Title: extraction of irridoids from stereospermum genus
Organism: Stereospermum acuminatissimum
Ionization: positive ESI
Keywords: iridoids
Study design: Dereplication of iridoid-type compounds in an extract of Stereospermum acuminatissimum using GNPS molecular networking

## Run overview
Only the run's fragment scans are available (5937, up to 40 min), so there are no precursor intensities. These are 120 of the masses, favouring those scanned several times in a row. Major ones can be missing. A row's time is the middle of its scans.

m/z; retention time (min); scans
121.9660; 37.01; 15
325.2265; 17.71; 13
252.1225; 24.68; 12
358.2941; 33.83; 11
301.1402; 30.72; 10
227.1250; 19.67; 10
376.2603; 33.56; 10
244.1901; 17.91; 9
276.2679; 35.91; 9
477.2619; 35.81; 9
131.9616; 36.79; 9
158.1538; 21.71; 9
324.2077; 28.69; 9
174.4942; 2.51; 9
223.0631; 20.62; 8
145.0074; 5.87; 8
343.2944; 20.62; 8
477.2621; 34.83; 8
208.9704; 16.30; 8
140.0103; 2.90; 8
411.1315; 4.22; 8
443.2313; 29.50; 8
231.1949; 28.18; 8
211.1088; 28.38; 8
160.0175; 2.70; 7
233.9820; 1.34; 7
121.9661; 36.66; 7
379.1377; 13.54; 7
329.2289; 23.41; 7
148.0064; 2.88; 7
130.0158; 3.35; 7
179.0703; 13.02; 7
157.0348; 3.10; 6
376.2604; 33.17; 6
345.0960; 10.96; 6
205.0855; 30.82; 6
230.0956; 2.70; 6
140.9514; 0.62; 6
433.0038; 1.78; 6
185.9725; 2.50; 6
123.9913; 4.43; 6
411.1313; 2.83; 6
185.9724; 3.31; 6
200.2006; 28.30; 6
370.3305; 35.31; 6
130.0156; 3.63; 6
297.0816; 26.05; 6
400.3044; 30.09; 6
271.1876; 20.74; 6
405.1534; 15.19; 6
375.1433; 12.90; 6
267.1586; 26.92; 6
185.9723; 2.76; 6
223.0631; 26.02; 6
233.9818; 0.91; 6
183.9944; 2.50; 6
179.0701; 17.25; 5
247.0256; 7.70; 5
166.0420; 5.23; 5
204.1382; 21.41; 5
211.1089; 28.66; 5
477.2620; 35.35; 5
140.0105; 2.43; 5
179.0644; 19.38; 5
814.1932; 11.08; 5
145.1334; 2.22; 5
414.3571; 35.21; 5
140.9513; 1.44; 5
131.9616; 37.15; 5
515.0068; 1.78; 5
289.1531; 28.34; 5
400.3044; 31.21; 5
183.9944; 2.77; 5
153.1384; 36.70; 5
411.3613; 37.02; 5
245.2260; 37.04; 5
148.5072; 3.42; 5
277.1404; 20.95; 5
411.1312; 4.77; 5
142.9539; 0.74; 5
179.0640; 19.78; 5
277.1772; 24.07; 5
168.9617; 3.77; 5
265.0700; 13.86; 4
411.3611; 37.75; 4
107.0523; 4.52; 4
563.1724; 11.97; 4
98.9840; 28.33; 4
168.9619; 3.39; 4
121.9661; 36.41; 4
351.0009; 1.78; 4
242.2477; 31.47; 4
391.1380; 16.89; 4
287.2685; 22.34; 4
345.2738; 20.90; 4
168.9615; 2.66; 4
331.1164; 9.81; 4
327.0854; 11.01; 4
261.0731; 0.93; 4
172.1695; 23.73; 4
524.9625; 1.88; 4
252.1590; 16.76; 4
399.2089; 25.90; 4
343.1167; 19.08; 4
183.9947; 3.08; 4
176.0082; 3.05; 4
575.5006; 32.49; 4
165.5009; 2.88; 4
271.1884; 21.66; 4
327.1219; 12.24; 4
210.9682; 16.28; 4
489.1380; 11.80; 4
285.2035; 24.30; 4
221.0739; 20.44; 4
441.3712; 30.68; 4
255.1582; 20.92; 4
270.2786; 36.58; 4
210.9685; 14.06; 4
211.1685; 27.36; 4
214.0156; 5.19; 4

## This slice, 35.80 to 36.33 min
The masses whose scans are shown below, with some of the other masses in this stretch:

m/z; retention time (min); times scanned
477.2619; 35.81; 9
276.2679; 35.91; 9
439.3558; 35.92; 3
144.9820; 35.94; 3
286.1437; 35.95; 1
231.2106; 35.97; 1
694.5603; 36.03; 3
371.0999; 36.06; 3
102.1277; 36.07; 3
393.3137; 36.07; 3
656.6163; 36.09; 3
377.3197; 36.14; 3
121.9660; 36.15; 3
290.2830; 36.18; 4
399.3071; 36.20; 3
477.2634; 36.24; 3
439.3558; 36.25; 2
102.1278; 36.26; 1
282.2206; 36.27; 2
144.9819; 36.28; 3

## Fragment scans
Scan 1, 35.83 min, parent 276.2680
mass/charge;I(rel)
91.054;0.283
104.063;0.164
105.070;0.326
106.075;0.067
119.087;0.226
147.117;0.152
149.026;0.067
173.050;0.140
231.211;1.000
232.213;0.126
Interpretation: Composition C19H34N+; not identified further. Confidence 1.00. Likely class: Benzene and substituted derivatives.
Peak formulas, by exact mass: 91.054 C7H7+ | 104.063 C8H8+• | 105.070 C8H9+ | 147.117 C11H15+ | 231.211 C17H27+ (loss of C2H7N)

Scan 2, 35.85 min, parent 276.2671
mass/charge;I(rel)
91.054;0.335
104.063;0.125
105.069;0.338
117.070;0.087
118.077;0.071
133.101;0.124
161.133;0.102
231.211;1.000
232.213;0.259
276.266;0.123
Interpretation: Composition C19H34N+; not identified further. Confidence 1.00.
Peak formulas, by exact mass: 91.054 C7H7+ | 104.063 C8H8+• | 105.069 C8H9+ | 117.070 C9H9+ | 133.101 C10H13+ | 161.133 C12H17+ | 231.211 C17H27+ (loss of C2H7N) | 276.266 precursor

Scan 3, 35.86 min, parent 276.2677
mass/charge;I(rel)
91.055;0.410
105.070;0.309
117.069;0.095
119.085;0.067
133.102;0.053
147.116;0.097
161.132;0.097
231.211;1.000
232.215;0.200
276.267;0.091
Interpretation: Composition C19H34N+; not identified further. Confidence 1.00.
Peak formulas, by exact mass: 91.055 C7H7+ | 105.070 C8H9+ | 117.069 C9H9+ | 119.085 C9H11+ | 133.102 C10H13+ | 161.132 C12H17+ | 231.211 C17H27+ (loss of C2H7N) | 276.267 precursor

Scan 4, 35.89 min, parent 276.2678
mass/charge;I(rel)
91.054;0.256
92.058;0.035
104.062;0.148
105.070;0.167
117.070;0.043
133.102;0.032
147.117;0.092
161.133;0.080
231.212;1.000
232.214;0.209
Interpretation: Composition C19H34N+; not identified further. Confidence 1.00.
Peak formulas, by exact mass: 91.054 C7H7+ | 104.062 C8H8+• | 105.070 C8H9+ | 117.070 C9H9+ | 147.117 C11H15+ | 161.133 C12H17+ | 231.212 C17H27+ (loss of C2H7N)

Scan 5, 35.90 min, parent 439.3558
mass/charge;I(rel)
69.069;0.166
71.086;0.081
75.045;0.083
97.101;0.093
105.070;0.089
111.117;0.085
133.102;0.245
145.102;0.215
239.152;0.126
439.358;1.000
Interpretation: Composition C30H47O2+; not identified further.

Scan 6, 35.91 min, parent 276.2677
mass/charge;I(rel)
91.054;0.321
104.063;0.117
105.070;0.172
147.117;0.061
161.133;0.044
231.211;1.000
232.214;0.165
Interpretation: Composition C19H34N+; not identified further. Confidence 1.00. Likely class: Benzene and substituted derivatives.
Peak formulas, by exact mass: 91.054 C7H7+ | 104.063 C8H8+• | 105.070 C8H9+ | 147.117 C11H15+ | 161.133 C12H17+ | 231.211 C17H27+ (loss of C2H7N)

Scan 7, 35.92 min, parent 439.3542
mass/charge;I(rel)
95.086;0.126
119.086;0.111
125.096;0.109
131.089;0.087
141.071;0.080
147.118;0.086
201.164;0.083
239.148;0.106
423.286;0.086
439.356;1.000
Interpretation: Composition C30H47O2+; not identified further. This scan alone may not settle the call.

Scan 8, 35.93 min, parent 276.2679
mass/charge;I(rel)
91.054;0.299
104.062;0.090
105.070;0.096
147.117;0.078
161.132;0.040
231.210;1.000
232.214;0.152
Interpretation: Composition C19H34N+; not identified further. Confidence 1.00.
Peak formulas, by exact mass: 91.054 C7H7+ | 105.070 C8H9+ | 147.117 C11H15+ | 231.210 C17H27+ (loss of C2H7N)

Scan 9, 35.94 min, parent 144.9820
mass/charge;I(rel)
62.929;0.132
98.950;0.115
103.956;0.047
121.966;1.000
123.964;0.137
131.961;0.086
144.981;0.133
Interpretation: Likely inorganic or metal-containing ion. Confidence 0.80.

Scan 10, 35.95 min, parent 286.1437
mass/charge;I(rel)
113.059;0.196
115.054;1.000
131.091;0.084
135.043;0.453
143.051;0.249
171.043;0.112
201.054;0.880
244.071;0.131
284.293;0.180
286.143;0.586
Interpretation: Composition C17H20NO3+; not identified further. Confidence 0.98.
Peak formulas, by exact mass: 113.059 C6H9O2+ | 115.054 C9H7+ | 135.043 C8H7O2+ | 171.043 C11H7O2+ | 201.054 C12H9O3+ (loss of C5H11N) | 286.143 precursor

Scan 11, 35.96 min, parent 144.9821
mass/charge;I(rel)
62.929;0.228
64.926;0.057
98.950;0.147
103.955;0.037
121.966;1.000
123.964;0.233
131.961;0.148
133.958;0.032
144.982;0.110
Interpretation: Likely inorganic or metal-containing ion. Confidence 0.80.

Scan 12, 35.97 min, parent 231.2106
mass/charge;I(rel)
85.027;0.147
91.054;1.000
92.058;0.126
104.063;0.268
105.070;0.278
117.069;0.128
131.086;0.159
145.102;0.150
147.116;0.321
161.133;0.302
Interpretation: Best ion formula, uncertain: C17H27+. The call may need more than this one scan. Confidence 0.61.
Peak formulas, by exact mass: 91.054 C7H7+ | 104.063 C8H8+• | 105.070 C8H9+ | 117.069 C9H9+ | 131.086 C10H11+ | 145.102 C11H13+ (loss of C6H14) | 147.116 C11H15+ (loss of C6H12) | 161.133 C12H17+ (loss of C5H10)

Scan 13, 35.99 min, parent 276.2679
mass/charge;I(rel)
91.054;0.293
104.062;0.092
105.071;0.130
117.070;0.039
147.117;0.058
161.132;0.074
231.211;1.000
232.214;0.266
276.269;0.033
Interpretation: Composition C19H34N+; not identified further. Confidence 1.00.
Peak formulas, by exact mass: 91.054 C7H7+ | 105.071 C8H9+ | 147.117 C11H15+ | 161.132 C12H17+ | 231.211 C17H27+ (loss of C2H7N) | 276.269 precursor

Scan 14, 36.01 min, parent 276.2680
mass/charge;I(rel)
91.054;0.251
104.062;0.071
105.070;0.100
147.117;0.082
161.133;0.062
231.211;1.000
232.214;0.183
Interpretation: Composition C19H34N+; not identified further. Confidence 1.00.
Peak formulas, by exact mass: 91.054 C7H7+ | 105.070 C8H9+ | 147.117 C11H15+ | 161.133 C12H17+ | 231.211 C17H27+ (loss of C2H7N)

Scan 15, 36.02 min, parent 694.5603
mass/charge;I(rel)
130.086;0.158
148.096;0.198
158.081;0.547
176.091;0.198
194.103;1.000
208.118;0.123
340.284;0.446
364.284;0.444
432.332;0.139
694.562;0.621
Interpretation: Fragments with one fitting formula: 158.081 C7H12NO3+, 148.096 C6H14NO3+, 130.086 C6H12NO2+.

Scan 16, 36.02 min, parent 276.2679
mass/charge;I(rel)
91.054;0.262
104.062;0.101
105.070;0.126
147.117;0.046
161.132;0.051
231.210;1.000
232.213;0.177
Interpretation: Composition C19H34N+; not identified further. Confidence 1.00. Likely class: Benzene and substituted derivatives.
Peak formulas, by exact mass: 91.054 C7H7+ | 104.062 C8H8+• | 105.070 C8H9+ | 147.117 C11H15+ | 161.132 C12H17+ | 231.210 C17H27+ (loss of C2H7N)

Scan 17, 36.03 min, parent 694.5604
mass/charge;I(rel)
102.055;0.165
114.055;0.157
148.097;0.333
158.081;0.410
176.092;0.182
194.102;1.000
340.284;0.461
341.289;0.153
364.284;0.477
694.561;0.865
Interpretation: Candidate ion formulas, none certain: C41H76NO7+ 0.64. If right, neutral C41H75NO7, [M+H]+. Under C41H76NO7+: fragment formulas: 364.284 C22H38NO3+, 340.284 C20H38NO3+, 194.102 C7H16NO5+, 176.092 C7H14NO4+, 158.081 C7H12NO3+, 148.097 C6H14NO3+, 114.055 C5H8NO2+, 102.055 C4H8NO2+.

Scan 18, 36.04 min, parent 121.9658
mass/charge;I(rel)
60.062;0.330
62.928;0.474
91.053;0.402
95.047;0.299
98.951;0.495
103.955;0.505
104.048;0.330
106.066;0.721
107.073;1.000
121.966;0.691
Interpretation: Likely inorganic or metal-containing ion. This scan alone may not settle the call. Confidence 0.76.

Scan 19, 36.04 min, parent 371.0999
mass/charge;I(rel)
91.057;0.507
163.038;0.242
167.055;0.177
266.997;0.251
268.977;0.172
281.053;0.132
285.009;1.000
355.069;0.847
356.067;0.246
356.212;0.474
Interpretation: Unassigned.

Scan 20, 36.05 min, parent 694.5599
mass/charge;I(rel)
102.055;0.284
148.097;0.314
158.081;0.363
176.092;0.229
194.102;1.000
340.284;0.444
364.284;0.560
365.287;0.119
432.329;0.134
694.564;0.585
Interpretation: Best formula C41H75NO7 as [M+H]+; not identified further.
Peak formulas, by exact mass: 102.055 C4H8NO2+ | 148.097 C6H14NO3+ | 158.081 C7H12NO3+ | 176.092 C7H14NO4+ | 194.102 C7H16NO5+ | 340.284 C20H38NO3+ | 364.284 C22H38NO3+ | 694.564 precursor

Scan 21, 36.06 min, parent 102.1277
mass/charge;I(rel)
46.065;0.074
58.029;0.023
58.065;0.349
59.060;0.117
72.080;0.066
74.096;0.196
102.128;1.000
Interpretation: Likely formula C6H15N ([M+H]+, ion C6H16N+). Confidence 0.90.
Peak formulas, by exact mass: 46.065 C2H8N+ (loss of C4H8) | 58.065 C3H8N+ (loss of C3H8) | 72.080 C4H10N+ (loss of C2H6) | 74.096 C4H12N+ (loss of C2H4) | 102.128 precursor
Candidates for C6H15N [M+H]+, with the chance of each: Triethylamine, CCN(CC)CC (55%) | none of these (45%)

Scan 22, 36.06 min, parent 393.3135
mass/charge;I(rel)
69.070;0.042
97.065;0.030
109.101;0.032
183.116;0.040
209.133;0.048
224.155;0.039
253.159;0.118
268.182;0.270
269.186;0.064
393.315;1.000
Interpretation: Likely formula C28H40O ([M+H]+, ion C28H41O+). Confidence 0.74.
Peak formulas, by exact mass: 69.070 C5H9+ | 97.065 C6H9O+ | 109.101 C8H13+ | 183.116 C14H15+ | 209.133 C16H17+ | 224.155 C17H20+• | 253.159 C18H21O+ | 268.182 C19H24O+• | 393.315 precursor
Candidates for C28H40O [M+H]+, with the chance of each: Ergosta-4,6,8(14),22-tetraen-3-one, CC(C)C(C)C=CC(C)C1CCC2=C3C=CC4=CC(=O)CCC4(C)C3CCC21C (23%) | none of these (77%)

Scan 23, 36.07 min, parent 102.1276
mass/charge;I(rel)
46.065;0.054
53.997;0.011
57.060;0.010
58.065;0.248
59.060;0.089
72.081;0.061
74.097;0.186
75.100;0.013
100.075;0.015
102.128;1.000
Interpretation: Likely formula C6H15N ([M+H]+, ion C6H16N+). Confidence 0.90.
Peak formulas, by exact mass: 46.065 C2H8N+ (loss of C4H8) | 58.065 C3H8N+ (loss of C3H8) | 72.081 C4H10N+ (loss of C2H6) | 74.097 C4H12N+ (loss of C2H4) | 102.128 precursor
Candidates for C6H15N [M+H]+, with the chance of each: Triethylamine, CCN(CC)CC (55%) | none of these (45%)

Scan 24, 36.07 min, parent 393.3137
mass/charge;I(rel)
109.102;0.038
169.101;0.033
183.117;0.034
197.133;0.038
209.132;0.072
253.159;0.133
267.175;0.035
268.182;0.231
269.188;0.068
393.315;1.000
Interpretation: Likely formula C28H40O ([M+H]+, ion C28H41O+). Confidence 0.74.
Peak formulas, by exact mass: 109.102 C8H13+ | 169.101 C13H13+ | 183.117 C14H15+ | 197.133 C15H17+ | 209.132 C16H17+ | 253.159 C18H21O+ | 267.175 C19H23O+ | 268.182 C19H24O+• | 393.315 precursor
Candidates for C28H40O [M+H]+, with the chance of each: Ergosta-4,6,8(14),22-tetraen-3-one, CC(C)C(C)C=CC(C)C1CCC2=C3C=CC4=CC(=O)CCC4(C)C3CCC21C (24%) | none of these (76%)

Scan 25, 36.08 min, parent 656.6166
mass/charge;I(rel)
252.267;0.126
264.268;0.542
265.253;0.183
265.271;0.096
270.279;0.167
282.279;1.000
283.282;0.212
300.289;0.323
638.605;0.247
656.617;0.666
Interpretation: Likely formula C40H81NO5 ([M+H]+, ion C40H82NO5+). Confidence 0.95.
Peak formulas, by exact mass: 264.268 C18H34N+ | 265.253 C18H33O+ | 270.279 C17H36NO+ | 282.279 C18H36NO+ | 300.289 C18H38NO2+ | 656.617 precursor

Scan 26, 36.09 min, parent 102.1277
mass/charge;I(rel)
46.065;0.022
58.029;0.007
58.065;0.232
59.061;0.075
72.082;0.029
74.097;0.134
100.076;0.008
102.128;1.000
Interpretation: Likely formula C6H15N ([M+H]+, ion C6H16N+). Confidence 0.90. Likely class: Organonitrogen compounds.
Peak formulas, by exact mass: 46.065 C2H8N+ (loss of C4H8) | 58.065 C3H8N+ (loss of C3H8) | 74.097 C4H12N+ (loss of C2H4) | 102.128 precursor
Candidates for C6H15N [M+H]+, with the chance of each: Triethylamine, CCN(CC)CC (55%) | none of these (45%)

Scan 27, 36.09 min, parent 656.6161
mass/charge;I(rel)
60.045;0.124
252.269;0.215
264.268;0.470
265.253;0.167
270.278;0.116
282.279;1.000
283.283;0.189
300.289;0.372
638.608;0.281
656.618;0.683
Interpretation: Likely formula C40H81NO5 ([M+H]+, ion C40H82NO5+). Confidence 0.99.
Peak formulas, by exact mass: 60.045 C2H6NO+ | 252.269 C17H34N+ | 264.268 C18H34N+ | 265.253 C18H33O+ | 282.279 C18H36NO+ | 300.289 C18H38NO2+ | 638.608 C40H80NO4+ (loss of H2O) | 656.618 precursor

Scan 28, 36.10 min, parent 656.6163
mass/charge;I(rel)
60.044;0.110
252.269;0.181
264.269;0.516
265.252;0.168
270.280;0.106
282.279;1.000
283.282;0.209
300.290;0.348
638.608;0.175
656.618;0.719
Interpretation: Likely formula C40H81NO5 ([M+H]+, ion C40H82NO5+). Confidence 0.95.
Peak formulas, by exact mass: 60.044 C2H6NO+ | 252.269 C17H34N+ | 264.269 C18H34N+ | 265.252 C18H33O+ | 270.280 C17H36NO+ | 282.279 C18H36NO+ | 300.290 C18H38NO2+ | 638.608 C40H80NO4+ (loss of H2O) | 656.618 precursor

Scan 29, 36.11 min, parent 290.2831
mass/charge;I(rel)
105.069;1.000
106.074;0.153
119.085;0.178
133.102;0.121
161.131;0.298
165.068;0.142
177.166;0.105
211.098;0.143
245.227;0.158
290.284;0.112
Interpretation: Composition C20H36N+; not identified further. Confidence 0.94.
Peak formulas, by exact mass: 105.069 C8H9+ | 119.085 C9H11+ | 245.227 C18H29+ (loss of C2H7N) | 290.284 precursor

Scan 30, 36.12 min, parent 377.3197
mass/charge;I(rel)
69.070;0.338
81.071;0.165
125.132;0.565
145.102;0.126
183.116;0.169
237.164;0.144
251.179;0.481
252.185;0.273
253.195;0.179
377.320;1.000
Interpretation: Composition C28H41+; not identified further. Confidence 1.00. Likely class: Steroids and steroid derivatives.
Peak formulas, by exact mass: 69.070 C5H9+ | 81.071 C6H9+ | 125.132 C9H17+ | 145.102 C11H13+ | 183.116 C14H15+ | 237.164 C18H21+ | 251.179 C19H23+ | 253.195 C19H25+ | 377.320 precursor

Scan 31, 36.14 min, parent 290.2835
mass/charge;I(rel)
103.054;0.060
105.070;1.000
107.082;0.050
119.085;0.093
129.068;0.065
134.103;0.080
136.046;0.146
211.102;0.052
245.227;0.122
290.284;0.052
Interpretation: Composition C20H36N+; not identified further. Confidence 0.98.
Peak formulas, by exact mass: 103.054 C8H7+ | 105.070 C8H9+ | 119.085 C9H11+ | 245.227 C18H29+ (loss of C2H7N) | 290.284 precursor

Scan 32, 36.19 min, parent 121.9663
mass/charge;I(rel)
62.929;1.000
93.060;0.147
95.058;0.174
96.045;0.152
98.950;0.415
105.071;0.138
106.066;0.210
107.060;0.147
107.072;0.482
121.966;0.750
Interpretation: Likely inorganic or metal-containing ion. This scan alone may not settle the call. Confidence 0.78.

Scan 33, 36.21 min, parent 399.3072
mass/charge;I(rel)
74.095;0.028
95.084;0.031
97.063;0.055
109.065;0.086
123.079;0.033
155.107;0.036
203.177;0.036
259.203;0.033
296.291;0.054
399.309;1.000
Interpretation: Fragments with one fitting formula: 155.107 C9H15O2+, 109.065 C7H9O+.

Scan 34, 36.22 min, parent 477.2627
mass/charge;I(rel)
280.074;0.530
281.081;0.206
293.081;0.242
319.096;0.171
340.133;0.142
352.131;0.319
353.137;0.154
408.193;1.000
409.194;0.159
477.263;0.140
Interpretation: Best ion formula, uncertain: C30H37O5+. Confidence 0.57.
Peak formulas, by exact mass: 280.074 C17H12O4+• | 281.081 C17H13O4+ | 293.081 C18H13O4+ | 319.096 C20H15O4+ | 352.131 C21H20O5+• | 408.193 C25H28O5+• | 477.263 precursor

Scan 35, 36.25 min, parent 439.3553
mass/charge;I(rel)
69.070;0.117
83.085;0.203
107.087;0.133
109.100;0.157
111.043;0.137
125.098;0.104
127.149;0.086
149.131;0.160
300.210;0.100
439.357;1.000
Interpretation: Best ion formula, uncertain: C30H47O2+.

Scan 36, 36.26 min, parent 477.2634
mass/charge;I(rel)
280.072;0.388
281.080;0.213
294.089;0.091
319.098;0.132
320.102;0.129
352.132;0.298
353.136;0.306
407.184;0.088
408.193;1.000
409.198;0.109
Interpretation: Composition C30H37O5+; not identified further. This scan alone may not settle the call.

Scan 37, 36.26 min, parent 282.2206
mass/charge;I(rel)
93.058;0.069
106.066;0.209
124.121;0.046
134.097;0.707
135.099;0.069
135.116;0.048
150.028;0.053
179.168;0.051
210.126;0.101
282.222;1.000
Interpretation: Tentatively DBDPA, CC(C)(C)c1ccc(Nc2ccc(C(C)(C)C)cc2)cc1 or a related isomer (C20H27N, [M+H]+). Confidence 0.57. Likely class: Benzene and substituted derivatives.
Peak formulas, by exact mass: 106.066 C7H8N+ | 134.097 C9H12N+ | 135.116 C10H15+ | 282.222 precursor
Candidates for C20H27N [M+H]+, with the chance of each: DBDPA, CC(C)(C)c1ccc(Nc2ccc(C(C)(C)C)cc2)cc1 (40%) | N-phenyl-4-(2,4,4-trimethylpentan-2-yl)aniline, CC(C)(C)CC(C)(C)c1ccc(Nc2ccccc2)cc1 (4%) | none of these (56%)

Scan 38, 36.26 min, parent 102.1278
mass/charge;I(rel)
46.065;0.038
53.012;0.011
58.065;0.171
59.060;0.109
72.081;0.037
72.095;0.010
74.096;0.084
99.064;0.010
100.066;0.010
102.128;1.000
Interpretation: Likely formula C6H15N ([M+H]+, ion C6H16N+). Confidence 0.89.
Peak formulas, by exact mass: 46.065 C2H8N+ (loss of C4H8) | 58.065 C3H8N+ (loss of C3H8) | 72.081 C4H10N+ (loss of C2H6) | 74.096 C4H12N+ (loss of C2H4) | 102.128 precursor
Candidates for C6H15N [M+H]+, with the chance of each: Triethylamine, CCN(CC)CC (55%) | none of these (45%)

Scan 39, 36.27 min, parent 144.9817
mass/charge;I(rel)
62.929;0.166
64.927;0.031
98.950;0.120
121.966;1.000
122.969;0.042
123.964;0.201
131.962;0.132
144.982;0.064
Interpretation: Likely inorganic or metal-containing ion. Confidence 0.80.

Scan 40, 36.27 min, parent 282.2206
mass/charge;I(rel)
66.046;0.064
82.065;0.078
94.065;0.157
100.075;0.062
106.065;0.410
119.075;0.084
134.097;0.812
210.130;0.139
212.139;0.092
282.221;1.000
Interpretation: Tentatively DBDPA, CC(C)(C)c1ccc(Nc2ccc(C(C)(C)C)cc2)cc1 or a related isomer (C20H27N, [M+H]+). Confidence 0.57.
Peak formulas, by exact mass: 82.065 C5H8N+ | 94.065 C6H8N+ | 106.065 C7H8N+ | 134.097 C9H12N+ | 282.221 precursor
Candidates for C20H27N [M+H]+, with the chance of each: DBDPA, CC(C)(C)c1ccc(Nc2ccc(C(C)(C)C)cc2)cc1 (40%) | N-phenyl-4-(2,4,4-trimethylpentan-2-yl)aniline, CC(C)(C)CC(C)(C)c1ccc(Nc2ccccc2)cc1 (10%) | 4-butyl-N-(4-tert-butylphenyl)aniline, CCCCc1ccc(Nc2ccc(C(C)(C)C)cc2)cc1 (6%) | none of these (44%)

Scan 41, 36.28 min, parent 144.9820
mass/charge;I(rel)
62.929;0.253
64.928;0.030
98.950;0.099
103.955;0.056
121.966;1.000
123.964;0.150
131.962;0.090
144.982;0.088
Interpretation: Likely inorganic or metal-containing ion. Confidence 0.80.

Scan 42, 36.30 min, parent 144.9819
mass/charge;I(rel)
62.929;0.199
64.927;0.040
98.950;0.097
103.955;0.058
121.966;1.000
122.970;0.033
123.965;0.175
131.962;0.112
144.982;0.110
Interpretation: Likely inorganic or metal-containing ion. Confidence 0.80.

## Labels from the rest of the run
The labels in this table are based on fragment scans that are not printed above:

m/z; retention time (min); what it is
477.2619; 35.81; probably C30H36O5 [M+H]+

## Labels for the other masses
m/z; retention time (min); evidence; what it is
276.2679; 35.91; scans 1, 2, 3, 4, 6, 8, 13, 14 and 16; C19H34N+
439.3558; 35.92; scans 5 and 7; probably C30H47O2+
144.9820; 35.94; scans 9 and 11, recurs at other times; probably an inorganic or metal-containing ion (perhaps background, or a peak's tail)
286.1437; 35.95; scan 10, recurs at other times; C17H20NO3+ (perhaps background, or a peak's tail)
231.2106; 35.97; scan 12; tentatively C17H27+
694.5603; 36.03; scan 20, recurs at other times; probably C41H75NO7 [M+H]+ (perhaps background, or a peak's tail)
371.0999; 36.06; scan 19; not assigned
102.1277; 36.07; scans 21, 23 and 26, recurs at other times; probably C6H15N [M+H]+ (perhaps background, or a peak's tail)
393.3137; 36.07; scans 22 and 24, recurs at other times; probably C28H40O [M+H]+ (perhaps background, or a peak's tail)
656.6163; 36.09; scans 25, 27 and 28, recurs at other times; probably C40H81NO5 [M+H]+ (perhaps background, or a peak's tail)
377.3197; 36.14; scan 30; C28H41+
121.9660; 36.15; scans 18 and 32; probably an inorganic or metal-containing ion
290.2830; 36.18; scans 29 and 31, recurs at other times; C20H36N+ (perhaps background, or a peak's tail)
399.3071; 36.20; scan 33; not assigned
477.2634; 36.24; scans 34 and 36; tentatively C30H37O5+
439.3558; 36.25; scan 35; tentatively C30H47O2+
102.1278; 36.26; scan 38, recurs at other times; probably C6H15N [M+H]+ (perhaps background, or a peak's tail)
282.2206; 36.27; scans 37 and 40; tentatively DBDPA or an isomer, C20H27N [M+H]+, usually a lab contaminant
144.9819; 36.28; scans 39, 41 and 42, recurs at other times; probably an inorganic or metal-containing ion (perhaps background, or a peak's tail)